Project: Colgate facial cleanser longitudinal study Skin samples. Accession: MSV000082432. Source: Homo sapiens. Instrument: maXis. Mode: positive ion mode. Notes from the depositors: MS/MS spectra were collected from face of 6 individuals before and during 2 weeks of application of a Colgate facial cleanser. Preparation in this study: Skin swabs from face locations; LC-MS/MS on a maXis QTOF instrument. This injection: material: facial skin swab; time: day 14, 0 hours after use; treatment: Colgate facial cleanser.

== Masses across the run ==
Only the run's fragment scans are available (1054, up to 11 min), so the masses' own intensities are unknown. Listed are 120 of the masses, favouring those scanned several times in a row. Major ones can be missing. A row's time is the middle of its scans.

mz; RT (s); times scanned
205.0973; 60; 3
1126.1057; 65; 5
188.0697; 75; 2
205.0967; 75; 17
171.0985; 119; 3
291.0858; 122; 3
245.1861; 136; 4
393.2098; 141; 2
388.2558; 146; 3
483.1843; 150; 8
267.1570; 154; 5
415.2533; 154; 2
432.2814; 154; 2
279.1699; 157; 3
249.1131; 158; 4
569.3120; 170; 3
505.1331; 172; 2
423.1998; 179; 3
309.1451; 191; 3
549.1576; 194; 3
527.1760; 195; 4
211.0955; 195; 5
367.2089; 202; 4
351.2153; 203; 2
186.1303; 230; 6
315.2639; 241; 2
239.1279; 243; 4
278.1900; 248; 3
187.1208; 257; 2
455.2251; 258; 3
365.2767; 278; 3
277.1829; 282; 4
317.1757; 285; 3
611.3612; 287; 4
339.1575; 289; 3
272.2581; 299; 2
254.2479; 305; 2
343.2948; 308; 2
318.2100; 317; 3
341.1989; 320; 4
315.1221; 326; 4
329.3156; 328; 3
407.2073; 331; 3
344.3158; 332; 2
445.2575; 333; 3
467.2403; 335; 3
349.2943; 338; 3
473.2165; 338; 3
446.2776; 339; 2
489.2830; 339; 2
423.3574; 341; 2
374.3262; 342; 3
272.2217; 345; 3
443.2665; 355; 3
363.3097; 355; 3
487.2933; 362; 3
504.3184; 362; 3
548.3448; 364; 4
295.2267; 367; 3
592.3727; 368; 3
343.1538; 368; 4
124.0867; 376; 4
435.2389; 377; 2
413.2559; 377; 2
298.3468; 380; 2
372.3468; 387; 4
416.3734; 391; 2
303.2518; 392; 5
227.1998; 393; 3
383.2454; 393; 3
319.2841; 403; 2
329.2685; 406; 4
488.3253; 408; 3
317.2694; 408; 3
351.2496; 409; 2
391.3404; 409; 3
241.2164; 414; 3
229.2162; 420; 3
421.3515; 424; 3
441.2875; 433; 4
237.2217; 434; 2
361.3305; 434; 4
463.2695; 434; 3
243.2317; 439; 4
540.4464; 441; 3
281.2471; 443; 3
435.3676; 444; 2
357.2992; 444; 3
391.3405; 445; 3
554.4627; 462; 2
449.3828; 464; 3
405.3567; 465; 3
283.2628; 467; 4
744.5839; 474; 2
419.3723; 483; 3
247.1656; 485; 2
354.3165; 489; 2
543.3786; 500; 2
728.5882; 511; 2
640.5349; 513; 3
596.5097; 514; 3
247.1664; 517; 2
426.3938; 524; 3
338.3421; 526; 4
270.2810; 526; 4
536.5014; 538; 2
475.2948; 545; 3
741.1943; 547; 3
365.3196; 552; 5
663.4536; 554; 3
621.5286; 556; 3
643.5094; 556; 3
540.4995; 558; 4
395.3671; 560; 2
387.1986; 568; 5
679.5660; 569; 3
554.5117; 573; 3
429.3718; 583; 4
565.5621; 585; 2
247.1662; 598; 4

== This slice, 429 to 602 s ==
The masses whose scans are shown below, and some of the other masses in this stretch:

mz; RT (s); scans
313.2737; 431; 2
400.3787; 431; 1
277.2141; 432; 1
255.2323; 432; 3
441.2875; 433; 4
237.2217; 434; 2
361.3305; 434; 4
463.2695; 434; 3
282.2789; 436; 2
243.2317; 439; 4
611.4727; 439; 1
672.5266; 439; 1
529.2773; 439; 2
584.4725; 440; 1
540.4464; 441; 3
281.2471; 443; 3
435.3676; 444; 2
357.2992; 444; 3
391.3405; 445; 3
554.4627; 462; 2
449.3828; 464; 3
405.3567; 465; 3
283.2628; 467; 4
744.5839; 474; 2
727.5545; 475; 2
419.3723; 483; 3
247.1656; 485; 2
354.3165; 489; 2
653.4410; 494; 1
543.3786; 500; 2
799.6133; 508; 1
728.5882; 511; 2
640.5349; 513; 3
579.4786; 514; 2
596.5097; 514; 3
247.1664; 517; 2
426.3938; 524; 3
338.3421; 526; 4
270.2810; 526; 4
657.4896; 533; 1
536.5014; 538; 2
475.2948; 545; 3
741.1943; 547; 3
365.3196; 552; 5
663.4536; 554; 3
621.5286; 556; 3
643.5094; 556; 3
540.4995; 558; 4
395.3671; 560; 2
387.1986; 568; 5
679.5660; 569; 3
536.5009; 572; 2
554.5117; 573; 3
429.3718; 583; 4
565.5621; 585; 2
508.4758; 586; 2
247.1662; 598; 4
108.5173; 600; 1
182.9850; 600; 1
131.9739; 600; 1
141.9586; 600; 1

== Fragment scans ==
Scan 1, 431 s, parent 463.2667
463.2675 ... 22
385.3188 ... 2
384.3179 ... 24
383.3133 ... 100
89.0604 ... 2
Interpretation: [M+Na]+ of C21H44O7S; probably 2-[2-(2-pentadecoxyethoxy)ethoxy]ethyl hydrogen sulfate, CCCCCCCCCCCCCCCOCCOCCOCCOS(=O)(=O)O or a near isomer.
Fragment ions:
  383.3133 C21H44NaO4+ (SO3 lost)
  463.2675 precursor

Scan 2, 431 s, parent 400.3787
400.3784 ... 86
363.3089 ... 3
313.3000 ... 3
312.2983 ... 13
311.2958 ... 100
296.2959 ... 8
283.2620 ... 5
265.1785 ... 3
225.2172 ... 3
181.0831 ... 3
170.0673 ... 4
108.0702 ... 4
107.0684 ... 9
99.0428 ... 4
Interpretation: Ion formula probably C24H50NO3+. A better scan would help confirm this.
Fragment ions:
  99.0428 C5H7O2+
  283.2620 C18H35O2+
  296.2959 C19H38NO+
  311.2958 C20H39O2+ (C4H11NO lost)
  400.3784 precursor
Ranked candidates for C24H50NO3 [M]+:
  2-hydroxyethyl-dimethyl-(2-octadecanoyloxyethyl)azanium, CCCCCCCCCCCCCCCCCC(=O)OCC[N+](C)(C)CCO 0.33
  none of these 0.67

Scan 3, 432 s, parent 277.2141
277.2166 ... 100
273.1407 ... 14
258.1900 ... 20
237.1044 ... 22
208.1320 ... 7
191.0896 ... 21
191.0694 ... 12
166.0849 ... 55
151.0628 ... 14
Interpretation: Ion formula probably C18H29O2+. A better scan would help confirm this. Some main peaks are unassigned, so the spectrum may be mixed.

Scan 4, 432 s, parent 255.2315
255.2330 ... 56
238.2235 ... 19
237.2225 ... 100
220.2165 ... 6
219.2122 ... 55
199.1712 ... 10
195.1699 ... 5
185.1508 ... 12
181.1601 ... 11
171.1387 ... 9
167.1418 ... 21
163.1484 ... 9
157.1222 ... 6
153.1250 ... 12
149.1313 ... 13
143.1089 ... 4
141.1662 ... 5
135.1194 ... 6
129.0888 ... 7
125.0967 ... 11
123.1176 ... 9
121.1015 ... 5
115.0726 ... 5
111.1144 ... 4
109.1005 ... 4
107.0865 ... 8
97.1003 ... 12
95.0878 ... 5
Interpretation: Likely formula C16H30O2 ([M+H]+, ion C16H31O2+). A better scan would help confirm this.
Fragment ions:
  97.1003 C7H13+
  107.0865 C8H11+
  121.1015 C9H13+
  123.1176 C9H15+
  125.0967 C8H13O+
  157.1222 C9H17O2+ (C7H14 lost)
  167.1418 C11H19O+ (C5H12O lost)
  171.1387 C10H19O2+ (C6H12 lost)
  237.2225 C16H29O+ (H2O lost)
  255.2330 precursor

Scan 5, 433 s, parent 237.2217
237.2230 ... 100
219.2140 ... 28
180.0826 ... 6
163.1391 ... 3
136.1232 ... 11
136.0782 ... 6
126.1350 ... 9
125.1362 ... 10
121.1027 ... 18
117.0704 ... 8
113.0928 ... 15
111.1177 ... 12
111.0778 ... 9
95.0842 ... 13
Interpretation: The ion is C16H29O+.

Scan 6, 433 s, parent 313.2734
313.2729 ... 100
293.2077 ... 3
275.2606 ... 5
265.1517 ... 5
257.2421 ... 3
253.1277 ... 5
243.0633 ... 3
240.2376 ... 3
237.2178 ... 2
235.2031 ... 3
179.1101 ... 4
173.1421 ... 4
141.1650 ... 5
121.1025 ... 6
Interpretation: The ion is C19H37O3+. A better scan would help confirm this.

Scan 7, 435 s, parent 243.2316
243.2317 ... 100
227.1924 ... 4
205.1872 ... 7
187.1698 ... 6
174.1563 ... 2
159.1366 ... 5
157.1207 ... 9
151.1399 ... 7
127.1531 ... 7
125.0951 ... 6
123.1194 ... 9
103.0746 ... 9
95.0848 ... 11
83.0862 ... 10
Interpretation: Likely formula C15H30O2 ([M+H]+, ion C15H31O2+).
Fragment ions:
  83.0862 C6H11+
  95.0848 C7H11+
  103.0746 C5H11O2+
  125.0951 C8H13O+
  159.1366 C9H19O2+ (C6H12 lost)
  187.1698 C11H23O2+ (C4H8 lost)
  243.2317 precursor
Ranked candidates for C15H30O2 [M+H]+:
  Methyl tetradecanoate, CCCCCCCCCCCCCC(=O)OC 0.36
  3,7,11-trimethyldodecanoic acid, CC(C)CCCC(C)CCCC(C)CC(=O)O 0.04
  none of these 0.60

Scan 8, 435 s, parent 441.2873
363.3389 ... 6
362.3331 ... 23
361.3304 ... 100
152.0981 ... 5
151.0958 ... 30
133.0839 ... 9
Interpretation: Comes out with scan 1, and the two masses fit one molecule, C21H44O7S, as [M+Na]+ there and [M+H]+ here. [M+H]+ of C21H44O7S; a weak lead is 2-[2-(2-pentadecoxyethoxy)ethoxy]ethyl hydrogen sulfate, CCCCCCCCCCCCCCCOCCOCCOCCOS(=O)(=O)O or something close to it. A better scan would help confirm this.
Fragment ions:
  151.0958 C6H15O4+
  361.3304 C21H45O4+ (SO3 lost)

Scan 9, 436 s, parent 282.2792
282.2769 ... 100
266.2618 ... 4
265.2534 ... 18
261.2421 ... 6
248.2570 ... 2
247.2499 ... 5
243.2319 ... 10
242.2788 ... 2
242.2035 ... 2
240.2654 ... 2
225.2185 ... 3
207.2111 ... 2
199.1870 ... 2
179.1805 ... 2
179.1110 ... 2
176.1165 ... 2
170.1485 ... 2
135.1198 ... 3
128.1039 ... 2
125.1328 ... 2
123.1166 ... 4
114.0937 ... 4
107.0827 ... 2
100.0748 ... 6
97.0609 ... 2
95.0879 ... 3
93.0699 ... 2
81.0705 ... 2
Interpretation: Ion formula probably C18H36NO+.

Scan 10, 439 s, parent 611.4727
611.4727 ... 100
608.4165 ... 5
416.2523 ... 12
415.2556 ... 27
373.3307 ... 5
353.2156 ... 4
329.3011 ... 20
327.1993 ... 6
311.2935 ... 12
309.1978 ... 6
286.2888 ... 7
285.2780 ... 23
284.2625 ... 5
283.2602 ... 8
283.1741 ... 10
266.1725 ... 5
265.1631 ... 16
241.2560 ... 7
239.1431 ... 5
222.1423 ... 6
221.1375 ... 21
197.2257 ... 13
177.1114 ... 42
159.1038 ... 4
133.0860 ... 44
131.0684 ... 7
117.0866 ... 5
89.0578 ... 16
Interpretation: [M+H]+ of C32H66O10; a weak lead is CCCCCCCCCCCCCCOCCOCCOCCOCCOCCOCCOCCOCCOCCO or something close to it.
Fragment ions:
  133.0860 C6H13O3+
  177.1114 C8H17O4+
  197.2257 C14H29+
  221.1375 C10H21O5+
  239.1431 C17H19O+
  265.1631 C12H25O6+
  283.1741 C12H27O7+
  285.2780 C18H37O2+
  311.2935 C20H39O2+
  327.1993 C14H31O8+
  353.2156 C16H33O8+
  373.3307 C22H45O4+
  415.2556 C18H39O10+
  611.4727 precursor

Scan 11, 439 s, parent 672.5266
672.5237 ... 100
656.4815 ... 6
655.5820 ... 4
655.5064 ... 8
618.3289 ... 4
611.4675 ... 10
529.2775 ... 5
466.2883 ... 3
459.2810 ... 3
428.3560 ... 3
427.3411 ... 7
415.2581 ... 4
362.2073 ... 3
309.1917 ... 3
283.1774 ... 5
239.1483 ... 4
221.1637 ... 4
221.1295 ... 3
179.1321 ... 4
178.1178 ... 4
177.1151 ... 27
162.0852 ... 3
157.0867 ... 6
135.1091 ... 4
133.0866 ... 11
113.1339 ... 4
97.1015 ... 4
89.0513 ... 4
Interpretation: Ion formula probably C34H74NO11+.

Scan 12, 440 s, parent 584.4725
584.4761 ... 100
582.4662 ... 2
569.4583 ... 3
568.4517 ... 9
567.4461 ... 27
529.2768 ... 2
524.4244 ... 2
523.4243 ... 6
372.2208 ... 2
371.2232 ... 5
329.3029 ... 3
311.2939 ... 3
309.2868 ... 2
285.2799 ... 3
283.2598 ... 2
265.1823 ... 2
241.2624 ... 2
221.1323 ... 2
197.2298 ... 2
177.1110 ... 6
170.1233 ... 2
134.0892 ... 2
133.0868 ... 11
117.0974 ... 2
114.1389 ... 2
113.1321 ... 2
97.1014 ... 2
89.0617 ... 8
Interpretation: [M+NH4]+ of C30H62O9; a weak lead is CCCCCCCCCCCCCCOCCOCCOCCOCCOCCOCCOCCOCCO or something close to it. A better scan would help confirm this.
Fragment ions:
  97.1014 C7H13+
  113.1321 C8H17+
  133.0868 C6H13O3+
  177.1110 C8H17O4+
  221.1323 C17H17+
  285.2799 C18H37O2+
  311.2939 C20H39O2+
  372.2208 C15H34NO9+
  567.4461 C30H63O9+ (NH3 lost)
  584.4761 precursor

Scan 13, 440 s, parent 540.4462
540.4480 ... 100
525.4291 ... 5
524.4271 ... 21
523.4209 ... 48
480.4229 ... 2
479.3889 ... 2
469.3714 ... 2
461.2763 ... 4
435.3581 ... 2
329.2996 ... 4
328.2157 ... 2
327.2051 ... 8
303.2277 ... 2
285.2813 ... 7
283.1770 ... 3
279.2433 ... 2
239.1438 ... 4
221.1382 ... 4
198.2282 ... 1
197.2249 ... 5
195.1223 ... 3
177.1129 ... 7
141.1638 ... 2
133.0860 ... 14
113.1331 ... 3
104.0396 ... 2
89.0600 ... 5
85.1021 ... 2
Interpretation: [M+NH4]+ of C28H58O8; a weak lead is CCCCCCCCCCCCCCOCCOCCOCCOCCOCCOCCOCCO or something close to it.
Fragment ions:
  85.1021 C6H13+
  113.1331 C8H17+
  195.1223 C8H19O5+
  197.2249 C14H29+
  523.4209 C28H59O8+ (NH3 lost)
  540.4480 precursor

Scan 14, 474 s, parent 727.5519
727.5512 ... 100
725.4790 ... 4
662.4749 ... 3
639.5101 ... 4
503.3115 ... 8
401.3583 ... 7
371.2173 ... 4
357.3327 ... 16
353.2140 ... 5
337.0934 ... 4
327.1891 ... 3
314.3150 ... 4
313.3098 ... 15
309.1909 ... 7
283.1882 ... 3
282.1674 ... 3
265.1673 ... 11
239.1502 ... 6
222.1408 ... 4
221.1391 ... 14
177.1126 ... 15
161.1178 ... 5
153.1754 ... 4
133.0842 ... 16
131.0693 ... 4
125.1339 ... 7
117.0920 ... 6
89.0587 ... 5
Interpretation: Ion formula probably C38H79O12+. Another ion of the same compound would help confirm this.

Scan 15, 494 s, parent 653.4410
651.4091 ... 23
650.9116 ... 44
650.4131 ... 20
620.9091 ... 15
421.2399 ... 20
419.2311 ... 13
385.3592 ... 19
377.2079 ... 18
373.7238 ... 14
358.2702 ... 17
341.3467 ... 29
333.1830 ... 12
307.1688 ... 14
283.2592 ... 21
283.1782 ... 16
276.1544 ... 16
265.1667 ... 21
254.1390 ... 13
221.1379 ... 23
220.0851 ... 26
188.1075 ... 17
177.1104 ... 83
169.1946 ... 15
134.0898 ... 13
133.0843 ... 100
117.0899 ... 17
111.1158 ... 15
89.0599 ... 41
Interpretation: Small ions: 169.1946 C12H25+, 111.1158 C8H15+, 89.0599 C4H9O2+. Commonly read as 89.0599 (polyethylene glycol unit), though other structures fit. No confident formula. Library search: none.

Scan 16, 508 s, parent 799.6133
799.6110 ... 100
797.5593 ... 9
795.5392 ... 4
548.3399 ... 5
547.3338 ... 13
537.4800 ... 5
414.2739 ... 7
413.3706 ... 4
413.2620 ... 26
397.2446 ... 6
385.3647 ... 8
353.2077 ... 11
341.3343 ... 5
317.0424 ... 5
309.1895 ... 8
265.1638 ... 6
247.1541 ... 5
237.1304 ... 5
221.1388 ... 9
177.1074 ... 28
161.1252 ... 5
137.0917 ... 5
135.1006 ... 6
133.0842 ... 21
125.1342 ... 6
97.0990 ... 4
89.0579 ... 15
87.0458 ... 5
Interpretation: Ion formula probably C42H87O13+.

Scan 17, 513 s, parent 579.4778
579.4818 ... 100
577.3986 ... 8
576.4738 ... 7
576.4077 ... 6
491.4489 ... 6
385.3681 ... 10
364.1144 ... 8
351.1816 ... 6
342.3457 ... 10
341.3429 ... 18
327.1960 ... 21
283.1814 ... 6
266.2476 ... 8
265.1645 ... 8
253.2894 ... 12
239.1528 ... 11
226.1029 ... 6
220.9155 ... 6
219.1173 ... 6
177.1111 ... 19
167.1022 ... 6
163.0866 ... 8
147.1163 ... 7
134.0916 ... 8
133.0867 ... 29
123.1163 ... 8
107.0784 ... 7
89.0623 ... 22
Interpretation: The ion is C32H67O8+. A better scan would help confirm this.

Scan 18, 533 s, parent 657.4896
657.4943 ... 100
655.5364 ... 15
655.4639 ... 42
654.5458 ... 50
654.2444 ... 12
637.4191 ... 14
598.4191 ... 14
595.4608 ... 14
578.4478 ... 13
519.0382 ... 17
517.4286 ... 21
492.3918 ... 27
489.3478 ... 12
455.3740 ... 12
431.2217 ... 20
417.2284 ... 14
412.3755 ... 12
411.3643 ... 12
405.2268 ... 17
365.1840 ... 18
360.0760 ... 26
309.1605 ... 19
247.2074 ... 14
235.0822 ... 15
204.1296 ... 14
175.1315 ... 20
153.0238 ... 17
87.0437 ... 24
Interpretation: Mass differences fit C3H9N to 598.4191. Small ions: 87.0437 C4H7O2+. No confident formula. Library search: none.

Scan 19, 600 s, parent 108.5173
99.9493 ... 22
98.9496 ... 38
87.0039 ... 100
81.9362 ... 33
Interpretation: Likely inorganic or metal-containing ion. A better scan would help confirm this.

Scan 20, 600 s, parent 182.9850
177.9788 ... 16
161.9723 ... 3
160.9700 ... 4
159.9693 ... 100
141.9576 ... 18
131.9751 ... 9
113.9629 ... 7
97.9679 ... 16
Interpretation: Likely inorganic or metal-containing ion.

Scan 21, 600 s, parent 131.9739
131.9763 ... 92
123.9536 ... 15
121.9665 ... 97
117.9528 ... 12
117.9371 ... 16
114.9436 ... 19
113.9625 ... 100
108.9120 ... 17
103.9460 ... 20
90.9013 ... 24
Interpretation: Likely inorganic or metal-containing ion.

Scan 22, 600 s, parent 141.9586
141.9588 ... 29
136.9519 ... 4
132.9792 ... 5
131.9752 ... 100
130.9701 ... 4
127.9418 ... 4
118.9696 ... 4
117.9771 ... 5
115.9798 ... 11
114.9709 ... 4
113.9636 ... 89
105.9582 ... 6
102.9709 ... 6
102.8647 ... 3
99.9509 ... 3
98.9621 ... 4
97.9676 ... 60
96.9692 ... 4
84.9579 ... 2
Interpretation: Likely inorganic or metal-containing ion.

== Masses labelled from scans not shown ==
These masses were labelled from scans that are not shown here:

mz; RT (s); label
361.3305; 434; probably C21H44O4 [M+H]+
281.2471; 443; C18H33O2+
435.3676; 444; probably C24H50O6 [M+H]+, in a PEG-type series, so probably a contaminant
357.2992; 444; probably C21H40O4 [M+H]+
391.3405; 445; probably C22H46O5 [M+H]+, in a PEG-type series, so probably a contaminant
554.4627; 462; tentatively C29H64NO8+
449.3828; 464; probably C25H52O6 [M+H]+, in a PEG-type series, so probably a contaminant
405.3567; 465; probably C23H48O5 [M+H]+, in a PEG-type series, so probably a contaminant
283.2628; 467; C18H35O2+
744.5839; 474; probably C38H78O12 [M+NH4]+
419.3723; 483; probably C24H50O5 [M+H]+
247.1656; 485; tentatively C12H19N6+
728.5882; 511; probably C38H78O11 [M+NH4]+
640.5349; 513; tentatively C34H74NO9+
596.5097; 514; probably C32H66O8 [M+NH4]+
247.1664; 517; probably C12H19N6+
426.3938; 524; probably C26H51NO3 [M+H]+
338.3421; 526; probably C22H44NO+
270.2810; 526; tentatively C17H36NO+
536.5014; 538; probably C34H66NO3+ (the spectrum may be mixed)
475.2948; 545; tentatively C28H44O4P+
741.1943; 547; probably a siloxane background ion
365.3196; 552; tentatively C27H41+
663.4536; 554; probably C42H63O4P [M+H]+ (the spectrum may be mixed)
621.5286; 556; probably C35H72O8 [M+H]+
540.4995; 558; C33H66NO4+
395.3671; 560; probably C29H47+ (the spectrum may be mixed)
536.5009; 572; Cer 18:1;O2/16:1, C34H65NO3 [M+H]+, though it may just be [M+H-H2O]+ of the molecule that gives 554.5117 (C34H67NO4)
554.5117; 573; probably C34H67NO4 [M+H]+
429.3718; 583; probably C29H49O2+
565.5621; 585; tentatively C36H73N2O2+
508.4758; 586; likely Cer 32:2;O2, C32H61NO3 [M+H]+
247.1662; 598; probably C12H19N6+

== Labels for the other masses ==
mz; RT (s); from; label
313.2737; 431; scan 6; probably C19H37O3+
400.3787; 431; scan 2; tentatively C24H50NO3+
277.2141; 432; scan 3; tentatively C18H29O2+ (the spectrum may be mixed)
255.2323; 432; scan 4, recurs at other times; probably C16H30O2 [M+H]+ (perhaps background, or a peak's tail)
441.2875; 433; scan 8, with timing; probably [M+H]+ of the molecule that gives 463.2695 (C21H44O7S), usually a lab contaminant
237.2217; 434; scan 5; probably C16H29O+
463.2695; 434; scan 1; likely 2-[2-(2-pentadecoxyethoxy)ethoxy]ethyl hydrogen sulfate or an isomer, C21H44O7S [M+Na]+, usually a lab contaminant
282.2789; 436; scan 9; tentatively C18H36NO+
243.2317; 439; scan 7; probably C15H30O2 [M+H]+
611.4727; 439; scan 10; tentatively CCCCCCCCCCCCCCOCCOCCOCCOCCOCCOCCOCCOCCOCCO or an isomer, C32H66O10 [M+H]+, usually a lab contaminant
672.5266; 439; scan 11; tentatively C34H74NO11+
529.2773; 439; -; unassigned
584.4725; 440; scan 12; tentatively CCCCCCCCCCCCCCOCCOCCOCCOCCOCCOCCOCCOCCO or an isomer, C30H62O9 [M+NH4]+, usually a lab contaminant
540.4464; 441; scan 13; tentatively CCCCCCCCCCCCCCOCCOCCOCCOCCOCCOCCOCCO or an isomer, C28H58O8 [M+NH4]+, usually a lab contaminant
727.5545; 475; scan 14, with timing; probably [M+H]+ of the molecule that gives 744.5839 (C38H78O12)
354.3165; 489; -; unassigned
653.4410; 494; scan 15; unassigned
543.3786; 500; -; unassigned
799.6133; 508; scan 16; tentatively C42H87O13+
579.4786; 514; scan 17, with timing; probably [M+H]+ of the molecule that gives 596.5097 (C32H66O8)
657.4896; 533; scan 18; unassigned
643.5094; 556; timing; probably [M+Na]+ of the molecule that gives 621.5286 (C35H72O8)
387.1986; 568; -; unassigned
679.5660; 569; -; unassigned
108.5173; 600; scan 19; probably an inorganic or metal-containing ion
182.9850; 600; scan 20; probably an inorganic or metal-containing ion
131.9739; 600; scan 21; probably an inorganic or metal-containing ion
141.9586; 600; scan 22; probably an inorganic or metal-containing ion

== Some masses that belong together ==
- At 434 s, 2 masses probably come from one molecule, likely 2-[2-(2-pentadecoxyethoxy)ethoxy]ethyl hydrogen sulfate or an isomer (C21H44O7S), usually a lab contaminant: 463.2695 [M+Na]+ and 441.2875 [M+H]+.
- At 474 s, 2 masses probably come from one molecule, C38H78O12: 744.5839 [M+NH4]+ and 727.5545 [M+H]+.
- At 514 s, 2 masses probably come from one molecule, C32H66O8: 596.5097 [M+NH4]+ and 579.4786 [M+H]+.
- At 556 s, 2 masses probably come from one molecule, C35H72O8: 621.5286 [M+H]+ and 643.5094 [M+Na]+.